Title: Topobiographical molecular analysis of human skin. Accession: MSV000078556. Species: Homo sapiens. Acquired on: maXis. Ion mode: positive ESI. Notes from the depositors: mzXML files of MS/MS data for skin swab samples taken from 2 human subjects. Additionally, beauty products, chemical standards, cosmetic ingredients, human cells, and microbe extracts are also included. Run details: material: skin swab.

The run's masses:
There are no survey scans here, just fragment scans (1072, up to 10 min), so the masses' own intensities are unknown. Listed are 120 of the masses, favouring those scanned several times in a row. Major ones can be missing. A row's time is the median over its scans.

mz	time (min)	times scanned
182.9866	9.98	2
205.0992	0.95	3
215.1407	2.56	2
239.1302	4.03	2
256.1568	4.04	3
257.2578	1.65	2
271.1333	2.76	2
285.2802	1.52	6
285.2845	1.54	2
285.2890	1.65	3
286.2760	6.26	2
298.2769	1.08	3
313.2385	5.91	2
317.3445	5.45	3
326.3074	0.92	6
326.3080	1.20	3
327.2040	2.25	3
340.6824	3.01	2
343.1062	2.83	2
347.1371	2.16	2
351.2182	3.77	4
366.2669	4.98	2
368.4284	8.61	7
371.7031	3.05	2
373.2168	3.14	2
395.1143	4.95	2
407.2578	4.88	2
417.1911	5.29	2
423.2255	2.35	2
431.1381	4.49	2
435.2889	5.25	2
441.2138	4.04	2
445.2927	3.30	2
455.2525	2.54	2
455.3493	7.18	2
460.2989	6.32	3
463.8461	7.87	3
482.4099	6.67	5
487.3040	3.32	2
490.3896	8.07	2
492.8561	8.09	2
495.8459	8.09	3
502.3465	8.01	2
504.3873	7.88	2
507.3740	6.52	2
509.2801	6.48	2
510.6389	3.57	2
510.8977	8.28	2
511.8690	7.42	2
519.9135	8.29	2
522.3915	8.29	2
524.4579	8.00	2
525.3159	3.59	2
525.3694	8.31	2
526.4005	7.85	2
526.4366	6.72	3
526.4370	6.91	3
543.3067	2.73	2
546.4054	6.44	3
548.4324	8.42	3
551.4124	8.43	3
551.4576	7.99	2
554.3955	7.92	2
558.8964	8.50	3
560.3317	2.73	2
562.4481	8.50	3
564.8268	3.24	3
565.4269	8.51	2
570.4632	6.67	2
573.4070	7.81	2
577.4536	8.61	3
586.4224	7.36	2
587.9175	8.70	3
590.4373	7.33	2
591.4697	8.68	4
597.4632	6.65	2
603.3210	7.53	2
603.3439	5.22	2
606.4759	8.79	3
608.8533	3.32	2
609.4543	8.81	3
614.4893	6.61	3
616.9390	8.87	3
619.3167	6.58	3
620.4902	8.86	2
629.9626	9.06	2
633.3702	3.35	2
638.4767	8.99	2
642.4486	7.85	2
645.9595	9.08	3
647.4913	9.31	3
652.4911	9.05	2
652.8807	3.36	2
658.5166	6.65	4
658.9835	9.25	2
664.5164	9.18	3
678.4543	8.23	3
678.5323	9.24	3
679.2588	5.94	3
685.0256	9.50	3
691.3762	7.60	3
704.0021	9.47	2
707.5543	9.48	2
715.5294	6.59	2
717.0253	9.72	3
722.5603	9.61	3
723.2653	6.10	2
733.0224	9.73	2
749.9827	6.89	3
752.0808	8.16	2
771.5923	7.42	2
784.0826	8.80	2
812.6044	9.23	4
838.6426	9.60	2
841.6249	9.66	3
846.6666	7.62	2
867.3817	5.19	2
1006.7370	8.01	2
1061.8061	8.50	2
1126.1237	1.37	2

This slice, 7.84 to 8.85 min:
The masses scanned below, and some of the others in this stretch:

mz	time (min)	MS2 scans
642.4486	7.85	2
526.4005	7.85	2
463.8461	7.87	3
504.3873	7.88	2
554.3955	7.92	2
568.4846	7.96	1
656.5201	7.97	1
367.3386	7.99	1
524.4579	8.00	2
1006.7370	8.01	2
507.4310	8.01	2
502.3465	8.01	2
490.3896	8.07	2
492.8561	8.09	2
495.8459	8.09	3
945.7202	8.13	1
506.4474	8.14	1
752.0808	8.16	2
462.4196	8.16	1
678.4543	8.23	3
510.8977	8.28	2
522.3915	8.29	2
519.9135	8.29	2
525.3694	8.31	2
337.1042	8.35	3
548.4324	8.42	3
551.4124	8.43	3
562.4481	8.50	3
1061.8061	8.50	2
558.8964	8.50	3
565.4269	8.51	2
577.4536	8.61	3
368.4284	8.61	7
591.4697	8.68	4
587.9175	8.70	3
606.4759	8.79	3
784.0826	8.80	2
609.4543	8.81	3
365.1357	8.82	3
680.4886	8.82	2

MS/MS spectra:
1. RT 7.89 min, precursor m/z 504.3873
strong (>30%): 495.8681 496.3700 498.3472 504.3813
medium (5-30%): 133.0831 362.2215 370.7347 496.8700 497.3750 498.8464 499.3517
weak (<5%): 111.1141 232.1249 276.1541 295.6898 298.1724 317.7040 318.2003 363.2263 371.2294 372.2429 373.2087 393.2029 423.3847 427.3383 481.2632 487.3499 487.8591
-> Best ion formula, uncertain: C27H54NO7+. This scan alone may not settle the call. Much of the strong signal is not assigned to this ion.

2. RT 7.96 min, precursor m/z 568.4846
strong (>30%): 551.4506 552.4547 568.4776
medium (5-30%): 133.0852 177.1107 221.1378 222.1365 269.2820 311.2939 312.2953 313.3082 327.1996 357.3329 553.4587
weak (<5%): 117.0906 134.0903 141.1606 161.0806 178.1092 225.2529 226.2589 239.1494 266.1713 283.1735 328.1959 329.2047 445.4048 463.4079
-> C30H66NO8+; most likely C30H62O8 as [M+NH4]+. No structure assigned. (p = 0.94). Class: Organooxygen compounds.
Peak assignments:
  269.2820 C18H37O+
  311.2939 C20H39O2+
  327.1996 C14H31O8+
  551.4506 C30H63O8+ (NH3 lost)
  568.4776 C30H66NO8+ (precursor)
Candidates for C30H62O8 [M+NH4]+, with the chance of each:
  CCCCCCCCCCCCCCCCOCCOCCOCCOCCOCCOCCOCCO 52%
  CCCCCCCCC(CCCCCC)COCCOCCOCCOCCOCCOCCOCCO 4%
  other 44%

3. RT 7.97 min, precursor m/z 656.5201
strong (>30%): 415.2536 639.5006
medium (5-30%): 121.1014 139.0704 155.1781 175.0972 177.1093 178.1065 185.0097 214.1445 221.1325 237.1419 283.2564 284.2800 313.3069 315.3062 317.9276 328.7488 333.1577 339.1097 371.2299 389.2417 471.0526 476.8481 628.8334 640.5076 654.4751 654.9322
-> Best ion formula, uncertain: C34H72NO10+. What was isolated is the M+2 isotope of that ion.

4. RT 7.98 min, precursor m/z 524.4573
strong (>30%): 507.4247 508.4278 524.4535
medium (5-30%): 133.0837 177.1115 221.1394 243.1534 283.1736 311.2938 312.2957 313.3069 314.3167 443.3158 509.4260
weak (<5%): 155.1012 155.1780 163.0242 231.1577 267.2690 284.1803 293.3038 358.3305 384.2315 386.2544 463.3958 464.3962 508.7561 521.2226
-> C28H62NO7+; most likely C28H58O7 as [M+NH4]+. No structure assigned. (p = 0.91). Class: Organooxygen compounds.
Peak assignments:
  231.1577 C12H23O4+
  283.1736 C12H27O7+
  507.4247 C28H59O7+ (NH3 lost)
  524.4535 C28H62NO7+ (precursor)
Candidates for C28H58O7 [M+NH4]+, with the chance of each:
  CCCCCCCCCCCCCCCCOCCOCCOCCOCCOCCOCCO 36%
  other 64%

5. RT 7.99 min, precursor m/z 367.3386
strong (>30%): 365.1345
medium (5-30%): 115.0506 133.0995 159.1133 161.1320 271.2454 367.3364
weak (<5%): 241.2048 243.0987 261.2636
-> Best ion formula, uncertain: C27H43+. This scan alone may not settle the call. Much of the strong signal is not assigned to this ion.

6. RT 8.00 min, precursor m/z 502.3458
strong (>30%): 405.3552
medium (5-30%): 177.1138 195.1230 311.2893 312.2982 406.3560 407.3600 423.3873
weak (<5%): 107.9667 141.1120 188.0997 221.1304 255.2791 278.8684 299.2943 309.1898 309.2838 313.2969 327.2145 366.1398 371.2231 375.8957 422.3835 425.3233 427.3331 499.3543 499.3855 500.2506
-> Best ion formula, uncertain: C23H52NO8S+. (p = 0.67).
Peak assignments:
  195.1230 C8H19O5+
  311.2893 C20H39O2+
  405.3552 C23H49O5+ (H3NO3S lost)
Candidates for C23H48O8S [M+NH4]+, with the chance of each:
  CCCCCCCCCCCCCCCOCCOCCOCCOCCOS(=O)(=O)O 53%
  other 47%

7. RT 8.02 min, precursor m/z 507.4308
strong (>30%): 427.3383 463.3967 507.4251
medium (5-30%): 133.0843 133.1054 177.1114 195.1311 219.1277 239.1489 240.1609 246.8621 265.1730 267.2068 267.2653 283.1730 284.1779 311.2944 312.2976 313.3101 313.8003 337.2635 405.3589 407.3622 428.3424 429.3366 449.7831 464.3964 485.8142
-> Comes out with scan 4, and together they fit one molecule, C28H58O7, as [M+NH4]+ there and [M+H]+ here. So this ion is probably C28H59O7+.
Peak assignments:
  239.1489 C10H23O6+
  267.2068 C20H27+
  267.2653 C18H35O+
  283.1730 C12H27O7+
  313.3101 C20H41O2+ (C8H18O5 lost)
  405.3589 C23H49O5+ (C5H10O2 lost)
  427.3383 C25H47O5+
  463.3967 C26H55O6+ (C2H4O lost)
  507.4251 C28H59O7+ (precursor)
Candidates for C28H58O7 [M+H]+, with the chance of each:
  CCCCCCCCCCCCCCCCOCCOCCOCCOCCOCCOCCO 37%
  other 63%

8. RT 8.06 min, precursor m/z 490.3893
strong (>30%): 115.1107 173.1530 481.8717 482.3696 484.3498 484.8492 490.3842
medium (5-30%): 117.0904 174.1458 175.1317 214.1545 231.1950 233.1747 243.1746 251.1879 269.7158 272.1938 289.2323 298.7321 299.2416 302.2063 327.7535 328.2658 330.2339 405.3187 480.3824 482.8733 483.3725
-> Best ion formula, uncertain: C30H52NO4+. This scan alone may not settle the call. Much of the strong signal is not assigned to this ion.

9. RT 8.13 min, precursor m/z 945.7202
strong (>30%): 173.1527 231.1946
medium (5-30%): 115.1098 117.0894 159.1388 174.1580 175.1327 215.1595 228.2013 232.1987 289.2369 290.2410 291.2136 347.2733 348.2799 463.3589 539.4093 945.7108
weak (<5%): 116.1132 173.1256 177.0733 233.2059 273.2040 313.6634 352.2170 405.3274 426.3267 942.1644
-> Best ion formula, uncertain: C49H101O16+. (p = 0.53).
Peak assignments:
  115.1098 C7H15O+
  117.0894 C6H13O2+
  159.1388 C9H19O2+
  173.1527 C10H21O2+
  175.1327 C9H19O3+
  231.1946 C13H27O3+
  289.2369 C16H33O4+
  291.2136 C15H31O5+
  539.4093 C28H59O9+
  945.7108 C49H101O16+ (precursor)
Candidates for C49H100O16 [M+H]+, with the chance of each:
  CCCCOC(C)COC(C)COC(C)COC(C)COC(C)COC(C)COC(C)COC(C)COC(C)COC(C)COC(C)COC(C)COC(C)COC(C)COC(C)CO 11%
  CCCCOCC(C)OCC(C)OCC(C)OCC(C)OCC(C)OCC(C)OCC(C)OCC(C)OCC(C)OCC(C)OCC(C)OCC(C)OCC(C)OCC(C)OCC(C)O (in silico) 7%
  CC(C)COC(C)COC(C)COC(C)COC(C)COC(C)COC(C)COC(C)COC(C)COC(C)COC(C)COC(C)COC(C)COC(C)COC(C)COC(C)CO 6%
  other 76%

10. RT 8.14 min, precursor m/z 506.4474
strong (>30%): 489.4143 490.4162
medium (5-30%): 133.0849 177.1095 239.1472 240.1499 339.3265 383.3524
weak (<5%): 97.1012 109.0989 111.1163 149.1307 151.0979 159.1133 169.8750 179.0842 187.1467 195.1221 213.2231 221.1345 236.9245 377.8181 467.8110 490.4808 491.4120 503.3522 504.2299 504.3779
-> [M+NH4]+ of C28H56O6; a weak lead is CCCCCCCCC=CCCCCCCCCOCCOCCOCCOCCOCCO or something close to it. (p = 0.57).
Peak assignments:
  97.1012 C7H13+
  221.1345 C10H21O5+
  239.1472 C10H23O6+
  489.4143 C28H57O6+ (NH3 lost)

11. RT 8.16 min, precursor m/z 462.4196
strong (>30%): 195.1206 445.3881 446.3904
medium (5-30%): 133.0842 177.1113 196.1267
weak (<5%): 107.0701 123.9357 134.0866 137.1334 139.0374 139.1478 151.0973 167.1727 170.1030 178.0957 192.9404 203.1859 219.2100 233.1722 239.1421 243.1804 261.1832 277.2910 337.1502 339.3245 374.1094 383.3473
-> [M+NH4]+ of C26H52O5; a weak lead is 2-[2-[2-(2-octadec-9-enoxyethoxy)ethoxy]ethoxy]ethanol, CCCCCCCCC=CCCCCCCCCOCCOCCOCCOCCO or something close to it. (p = 0.64).
Peak assignments:
  195.1206 C8H19O5+
  383.3473 C24H47O3+
  445.3881 C26H53O5+ (NH3 lost)

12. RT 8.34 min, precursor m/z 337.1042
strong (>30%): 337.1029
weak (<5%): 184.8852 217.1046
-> Composition C18H18NaO5+; not identified further. This ion alone may not settle the call.

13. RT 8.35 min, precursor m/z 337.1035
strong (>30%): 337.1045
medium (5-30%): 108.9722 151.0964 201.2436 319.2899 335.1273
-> Composition C18H18NaO5+; not identified further. This ion alone may not settle the call.

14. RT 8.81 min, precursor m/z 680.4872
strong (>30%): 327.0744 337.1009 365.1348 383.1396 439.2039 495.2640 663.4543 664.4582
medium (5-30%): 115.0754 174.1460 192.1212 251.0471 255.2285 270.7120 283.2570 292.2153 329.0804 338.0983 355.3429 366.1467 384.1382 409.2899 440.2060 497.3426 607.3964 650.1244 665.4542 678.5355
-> Best ion formula, uncertain: C42H67NO4P+. (p = 0.84).
Peak assignments:
  327.0744 C18H16O4P+
  383.1396 C22H24O4P+
  384.1382 C21H23NO4P+
  439.2039 C26H32O4P+
  495.2640 C30H40O4P+ (C12H27N lost)
  663.4543 C42H64O4P+ (NH3 lost)

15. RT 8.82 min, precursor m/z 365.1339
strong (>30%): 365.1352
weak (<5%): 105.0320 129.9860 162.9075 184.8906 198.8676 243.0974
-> Best ion formula, uncertain: C20H22NaO5+. This scan alone may not settle the call. (p = 0.69)

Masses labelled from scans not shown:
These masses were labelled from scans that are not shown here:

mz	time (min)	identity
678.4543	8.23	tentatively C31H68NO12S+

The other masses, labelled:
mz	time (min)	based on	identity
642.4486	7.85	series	likely an ethoxylated polymer, in a series 44.026 Da apart in neutral mass
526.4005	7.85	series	likely an ethoxylated polymer, in a series 44.026 Da apart in neutral mass
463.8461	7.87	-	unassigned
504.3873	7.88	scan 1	tentatively C27H54NO7+ (the spectrum may be mixed)
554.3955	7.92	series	likely an ethoxylated polymer, in a series 44.026 Da apart in neutral mass
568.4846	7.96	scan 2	probably C30H62O8 [M+NH4]+
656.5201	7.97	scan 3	perhaps an isotope peak of C34H72NO10+
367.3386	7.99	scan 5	tentatively C27H43+ (the spectrum may be mixed)
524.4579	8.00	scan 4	probably C28H58O7 [M+NH4]+
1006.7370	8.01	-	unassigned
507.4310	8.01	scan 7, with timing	probably [M+H]+ of the molecule that gives 524.4579 (C28H58O7)
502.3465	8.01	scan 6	tentatively C23H52NO8S+
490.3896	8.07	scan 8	tentatively C30H52NO4+ (the spectrum may be mixed)
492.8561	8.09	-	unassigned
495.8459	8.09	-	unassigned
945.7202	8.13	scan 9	tentatively C49H101O16+
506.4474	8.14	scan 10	tentatively CCCCCCCCC=CCCCCCCCCOCCOCCOCCOCCOCCO or an isomer, C28H56O6 [M+NH4]+, usually a lab contaminant
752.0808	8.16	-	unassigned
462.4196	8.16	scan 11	tentatively 2-[2-[2-(2-octadec-9-enoxyethoxy)ethoxy]ethoxy]ethanol or an isomer, C26H52O5 [M+NH4]+, usually a lab contaminant
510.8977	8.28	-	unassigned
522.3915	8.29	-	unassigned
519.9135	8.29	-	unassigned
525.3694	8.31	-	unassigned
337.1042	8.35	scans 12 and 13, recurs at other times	probably C18H18NaO5+ (perhaps background, or a peak's tail)
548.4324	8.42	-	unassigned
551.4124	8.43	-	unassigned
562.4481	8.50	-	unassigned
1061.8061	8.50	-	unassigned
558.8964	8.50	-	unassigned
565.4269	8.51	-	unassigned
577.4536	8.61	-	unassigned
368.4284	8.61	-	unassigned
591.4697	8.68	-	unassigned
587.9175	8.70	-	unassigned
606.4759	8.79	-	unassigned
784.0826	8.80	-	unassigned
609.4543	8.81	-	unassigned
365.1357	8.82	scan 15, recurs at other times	tentatively C20H22NaO5+ (perhaps background, or a peak's tail)
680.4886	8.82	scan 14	tentatively C42H67NO4P+

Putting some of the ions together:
- At 8.00 min, 2 masses probably come from one molecule, C28H58O7: 524.4579 [M+NH4]+ and 507.4310 [M+H]+.